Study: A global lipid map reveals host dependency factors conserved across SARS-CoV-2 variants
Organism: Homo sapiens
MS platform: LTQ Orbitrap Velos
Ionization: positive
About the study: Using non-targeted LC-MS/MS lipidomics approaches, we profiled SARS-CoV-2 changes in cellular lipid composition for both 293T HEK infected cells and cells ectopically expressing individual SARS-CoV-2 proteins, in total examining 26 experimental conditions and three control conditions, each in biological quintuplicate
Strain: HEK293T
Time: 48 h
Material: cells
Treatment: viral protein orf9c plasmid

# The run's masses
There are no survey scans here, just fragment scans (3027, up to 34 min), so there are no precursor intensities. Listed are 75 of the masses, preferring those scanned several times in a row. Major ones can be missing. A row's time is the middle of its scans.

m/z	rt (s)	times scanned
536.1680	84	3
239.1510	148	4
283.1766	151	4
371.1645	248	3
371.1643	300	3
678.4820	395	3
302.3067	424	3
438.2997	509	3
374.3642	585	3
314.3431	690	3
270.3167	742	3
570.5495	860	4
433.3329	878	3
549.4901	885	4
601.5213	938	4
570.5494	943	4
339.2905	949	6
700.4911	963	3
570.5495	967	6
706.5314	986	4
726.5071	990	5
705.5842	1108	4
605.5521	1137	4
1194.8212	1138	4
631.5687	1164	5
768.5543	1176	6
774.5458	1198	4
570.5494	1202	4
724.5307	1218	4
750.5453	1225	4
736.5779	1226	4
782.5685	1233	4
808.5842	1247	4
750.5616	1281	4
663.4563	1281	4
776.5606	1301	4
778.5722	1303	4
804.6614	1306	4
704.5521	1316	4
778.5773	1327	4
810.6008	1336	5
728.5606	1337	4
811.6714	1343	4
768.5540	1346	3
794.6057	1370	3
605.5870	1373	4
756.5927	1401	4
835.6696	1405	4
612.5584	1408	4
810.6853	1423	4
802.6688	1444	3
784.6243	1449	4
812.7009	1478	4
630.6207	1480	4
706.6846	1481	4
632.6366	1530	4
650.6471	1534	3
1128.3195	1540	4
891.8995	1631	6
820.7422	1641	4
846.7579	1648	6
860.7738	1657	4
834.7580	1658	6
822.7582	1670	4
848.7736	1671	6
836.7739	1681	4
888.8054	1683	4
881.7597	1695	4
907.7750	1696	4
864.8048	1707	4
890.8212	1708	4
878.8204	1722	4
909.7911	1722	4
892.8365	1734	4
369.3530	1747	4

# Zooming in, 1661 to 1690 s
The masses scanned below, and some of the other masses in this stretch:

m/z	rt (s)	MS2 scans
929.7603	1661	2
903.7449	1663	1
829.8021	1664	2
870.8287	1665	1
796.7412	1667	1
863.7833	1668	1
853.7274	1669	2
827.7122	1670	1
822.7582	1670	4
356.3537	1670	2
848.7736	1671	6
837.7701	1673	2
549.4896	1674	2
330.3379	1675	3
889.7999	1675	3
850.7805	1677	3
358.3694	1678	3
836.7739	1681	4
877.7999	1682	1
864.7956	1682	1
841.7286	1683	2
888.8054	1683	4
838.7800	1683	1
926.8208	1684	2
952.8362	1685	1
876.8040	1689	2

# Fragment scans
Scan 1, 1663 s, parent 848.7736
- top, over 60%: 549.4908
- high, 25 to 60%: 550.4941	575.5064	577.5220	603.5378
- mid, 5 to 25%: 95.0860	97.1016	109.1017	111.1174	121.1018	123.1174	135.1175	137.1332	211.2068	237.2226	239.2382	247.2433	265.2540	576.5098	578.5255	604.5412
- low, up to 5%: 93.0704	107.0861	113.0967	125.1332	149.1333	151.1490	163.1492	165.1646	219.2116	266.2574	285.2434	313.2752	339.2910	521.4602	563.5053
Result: triacylglycerol; TG 50:2; C53H98O6; [M+NH4]+.
Peak assignments:
- 95.0860 C7H11+
- 97.1016 C7H13+
- 109.1017 C8H13+
- 111.1174 C8H15+
- 121.1018 C9H13+
- 123.1174 C9H15+
- 135.1175 C10H15+
- 137.1332 C10H17+
- 149.1333 C11H17+
- 211.2068 C14H27O+
- 237.2226 C16H29O+
- 239.2382 C16H31O+
- 247.2433 C18H31+
- 265.2540 C18H33O+
- 549.4908 C35H65O4+
- 575.5064 C37H67O4+
- 577.5220 C37H69O4+
- 603.5378 C39H71O4+

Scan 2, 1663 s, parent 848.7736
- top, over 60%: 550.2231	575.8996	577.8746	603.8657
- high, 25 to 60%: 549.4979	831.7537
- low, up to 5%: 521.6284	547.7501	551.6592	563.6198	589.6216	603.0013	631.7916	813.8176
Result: Composition C53H102NO6+; not identified further. Some main peaks are unassigned, so the spectrum may be mixed.

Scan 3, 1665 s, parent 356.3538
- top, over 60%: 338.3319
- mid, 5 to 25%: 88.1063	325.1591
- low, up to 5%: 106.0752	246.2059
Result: Composition C22H46NO2+; not identified further. Some main peaks are unassigned, so the spectrum may be mixed.

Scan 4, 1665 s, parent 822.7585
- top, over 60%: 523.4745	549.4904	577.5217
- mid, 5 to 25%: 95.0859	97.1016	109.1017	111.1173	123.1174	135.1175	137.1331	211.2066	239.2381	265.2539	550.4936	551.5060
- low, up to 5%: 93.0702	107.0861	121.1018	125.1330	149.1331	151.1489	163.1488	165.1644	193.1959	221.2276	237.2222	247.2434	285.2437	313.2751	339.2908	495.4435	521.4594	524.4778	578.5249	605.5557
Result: Level 3: TG 48:1 | C51H96O6 | [M+NH4]+. Sum composition; the individual chains are not resolved.
Peak assignments:
- 95.0859 C7H11+
- 97.1016 C7H13+
- 109.1017 C8H13+
- 111.1173 C8H15+
- 121.1018 C9H13+
- 123.1174 C9H15+
- 135.1175 C10H15+
- 137.1331 C10H17+
- 211.2066 C14H27O+
- 239.2381 C16H31O+
- 265.2539 C18H33O+
- 523.4745 C33H63O4+
- 549.4904 C35H65O4+
- 551.5060 C35H67O4+
- 577.5217 C37H69O4+

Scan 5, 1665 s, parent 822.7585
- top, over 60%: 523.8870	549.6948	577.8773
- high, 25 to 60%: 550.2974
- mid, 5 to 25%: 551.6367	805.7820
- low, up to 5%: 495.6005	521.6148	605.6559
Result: Best ion formula, uncertain: C51H100NO6+. A better scan would help confirm this. Some main peaks are unassigned, so the spectrum may be mixed.

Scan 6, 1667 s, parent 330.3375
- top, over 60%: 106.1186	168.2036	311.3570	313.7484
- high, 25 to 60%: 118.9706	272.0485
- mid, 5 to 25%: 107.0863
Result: Best ion formula, uncertain: C20H44NO2+. Some main peaks are unassigned, so the spectrum may be mixed.

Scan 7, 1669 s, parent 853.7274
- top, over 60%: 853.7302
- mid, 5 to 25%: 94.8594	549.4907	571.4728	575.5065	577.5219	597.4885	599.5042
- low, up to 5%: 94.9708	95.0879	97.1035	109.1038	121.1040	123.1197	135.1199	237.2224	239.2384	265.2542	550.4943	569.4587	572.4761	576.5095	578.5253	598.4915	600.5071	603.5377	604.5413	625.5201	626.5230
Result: Appears at about the same time as scan 1, and the two masses fit one molecule, C53H98O6, as [M+NH4]+ there and [M+Na]+ here. So this ion is probably C53H98NaO6+.
Peak assignments:
- 237.2224 C16H29O+
- 239.2384 C16H31O+
- 265.2542 C18H33O+
- 549.4907 C35H65O4+
- 575.5065 C37H67O4+
- 577.5219 C37H69O4+
- 597.4885 C37H66NaO4+
- 603.5377 C39H71O4+
- 625.5201 C39H70NaO4+
- 853.7302 C53H98NaO6+ precursor

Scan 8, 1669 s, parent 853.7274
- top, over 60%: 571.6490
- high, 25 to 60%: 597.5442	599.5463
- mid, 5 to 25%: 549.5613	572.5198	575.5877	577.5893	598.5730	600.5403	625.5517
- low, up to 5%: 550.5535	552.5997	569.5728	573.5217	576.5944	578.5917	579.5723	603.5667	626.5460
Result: Appears at about the same time as scan 1, and the two masses fit one molecule, C53H98O6, as [M+NH4]+ there and [M+Na]+ here. That would make the ion C53H98NaO6+.

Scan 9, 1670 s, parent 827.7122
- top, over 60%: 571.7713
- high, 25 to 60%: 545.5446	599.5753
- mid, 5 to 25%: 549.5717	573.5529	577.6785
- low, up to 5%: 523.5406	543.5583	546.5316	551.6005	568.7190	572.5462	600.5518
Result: Comes out with scan 4, and the two masses fit one molecule, C51H96O6, as [M+NH4]+ there and [M+Na]+ here. The ion is then C51H96NaO6+.

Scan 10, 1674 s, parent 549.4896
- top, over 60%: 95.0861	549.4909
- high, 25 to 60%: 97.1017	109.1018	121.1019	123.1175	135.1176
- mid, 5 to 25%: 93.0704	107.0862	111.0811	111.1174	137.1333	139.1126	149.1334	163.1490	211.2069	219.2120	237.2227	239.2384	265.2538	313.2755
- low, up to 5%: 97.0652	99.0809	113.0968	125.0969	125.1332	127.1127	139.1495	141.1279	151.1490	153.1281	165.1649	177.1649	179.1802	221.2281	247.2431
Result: Composition C35H65O4+; not identified further. (p = 0.99). Likely class: Glycerolipids.
Peak assignments:
- 93.0704 C7H9+
- 95.0861 C7H11+
- 97.0652 C6H9O+
- 97.1017 C7H13+
- 99.0809 C6H11O+
- 107.0862 C8H11+
- 109.1018 C8H13+
- 111.0811 C7H11O+
- 111.1174 C8H15+
- 121.1019 C9H13+
- 123.1175 C9H15+
- 125.0969 C8H13O+
- 125.1332 C9H17+
- 135.1176 C10H15+
- 137.1333 C10H17+
- 139.1126 C9H15O+
- 149.1334 C11H17+
- 151.1490 C11H19+
- 153.1281 C10H17O+
- 163.1490 C12H19+
- 165.1649 C12H21+
- 211.2069 C14H27O+
- 219.2120 C16H27+
- 237.2227 C16H29O+
- 239.2384 C16H31O+
- 247.2431 C18H31+
- 265.2538 C18H33O+
- 313.2755 C19H37O3+
- 549.4909 C35H65O4+ precursor

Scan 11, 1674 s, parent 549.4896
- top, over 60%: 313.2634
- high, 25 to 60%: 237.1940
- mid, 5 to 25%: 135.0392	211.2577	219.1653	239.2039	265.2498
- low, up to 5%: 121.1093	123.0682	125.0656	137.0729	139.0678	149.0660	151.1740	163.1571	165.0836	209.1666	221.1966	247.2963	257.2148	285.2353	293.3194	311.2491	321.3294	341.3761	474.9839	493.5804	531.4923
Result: Composition C35H65O4+; not identified further. A better scan would help confirm this. Some main peaks are unassigned, so the spectrum may be mixed.

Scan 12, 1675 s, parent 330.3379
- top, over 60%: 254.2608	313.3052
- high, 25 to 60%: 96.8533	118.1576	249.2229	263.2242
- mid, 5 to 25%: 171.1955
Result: Ion C20H44NO2+, likely [M+NH4]+ of C20H40O2; structure open. Some main peaks are unassigned, so the spectrum may be mixed.

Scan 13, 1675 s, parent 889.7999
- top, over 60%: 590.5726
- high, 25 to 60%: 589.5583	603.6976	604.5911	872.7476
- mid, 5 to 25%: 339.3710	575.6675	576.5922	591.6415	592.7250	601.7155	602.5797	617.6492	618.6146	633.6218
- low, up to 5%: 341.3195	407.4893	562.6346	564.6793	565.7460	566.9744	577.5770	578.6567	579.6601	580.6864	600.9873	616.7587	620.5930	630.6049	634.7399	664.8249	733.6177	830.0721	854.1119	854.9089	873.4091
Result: Best ion formula, uncertain: C55H105N2O6+. Another ion of the same compound would help confirm this.

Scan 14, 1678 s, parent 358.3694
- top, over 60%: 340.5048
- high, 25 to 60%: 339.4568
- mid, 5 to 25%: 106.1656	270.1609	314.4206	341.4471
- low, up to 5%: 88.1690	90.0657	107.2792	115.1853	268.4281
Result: Composition C22H48NO2+; not identified further. A better scan would help confirm this.

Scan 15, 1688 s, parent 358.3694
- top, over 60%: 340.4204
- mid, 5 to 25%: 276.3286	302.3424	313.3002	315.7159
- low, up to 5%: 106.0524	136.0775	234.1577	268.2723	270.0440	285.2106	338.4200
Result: Best ion formula, uncertain: C22H48NO2+. Some main peaks are unassigned, so the spectrum may be mixed.

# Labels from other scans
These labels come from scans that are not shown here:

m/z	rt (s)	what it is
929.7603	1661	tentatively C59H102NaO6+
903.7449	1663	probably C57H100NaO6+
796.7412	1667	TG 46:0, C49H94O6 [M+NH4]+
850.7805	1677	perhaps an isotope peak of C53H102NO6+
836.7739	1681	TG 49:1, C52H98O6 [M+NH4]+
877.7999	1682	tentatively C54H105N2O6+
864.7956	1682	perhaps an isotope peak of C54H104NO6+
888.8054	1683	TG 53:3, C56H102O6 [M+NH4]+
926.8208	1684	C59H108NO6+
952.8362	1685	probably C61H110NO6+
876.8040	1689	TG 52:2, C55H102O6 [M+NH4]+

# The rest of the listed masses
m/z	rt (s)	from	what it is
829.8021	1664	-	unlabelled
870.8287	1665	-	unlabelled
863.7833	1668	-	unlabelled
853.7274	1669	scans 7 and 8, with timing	probably [M+Na]+ of the molecule that gives 848.7736 (TG 50:2)
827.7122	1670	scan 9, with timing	probably [M+Na]+ of the molecule that gives 822.7582 (TG 48:1)
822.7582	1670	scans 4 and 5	TG 48:1, C51H96O6 [M+NH4]+
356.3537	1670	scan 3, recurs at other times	probably C22H46NO2+ (the spectrum may be mixed) (perhaps background, or a peak's tail)
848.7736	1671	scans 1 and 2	TG 50:2, C53H98O6 [M+NH4]+
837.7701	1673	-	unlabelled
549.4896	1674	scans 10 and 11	C35H65O4+
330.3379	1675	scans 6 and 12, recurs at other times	probably C20H40O2 [M+NH4]+ (the spectrum may be mixed) (perhaps background, or a peak's tail)
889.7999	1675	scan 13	tentatively C55H105N2O6+
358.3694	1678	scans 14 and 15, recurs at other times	probably C22H48NO2+ (perhaps background, or a peak's tail)
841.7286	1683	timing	probably [M+Na]+ of the molecule that gives 836.7739 (TG 49:1)
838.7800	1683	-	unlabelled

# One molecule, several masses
- At 1670 s, 2 masses probably come from one molecule, TG 48:1 (C51H96O6): 822.7582 [M+NH4]+ and 827.7122 [M+Na]+.
- At 1671 s, 2 masses probably come from one molecule, TG 50:2 (C53H98O6): 848.7736 [M+NH4]+ and 853.7274 [M+Na]+.
- At 1681 s, 2 masses probably come from one molecule, TG 49:1 (C52H98O6): 836.7739 [M+NH4]+ and 841.7286 [M+Na]+.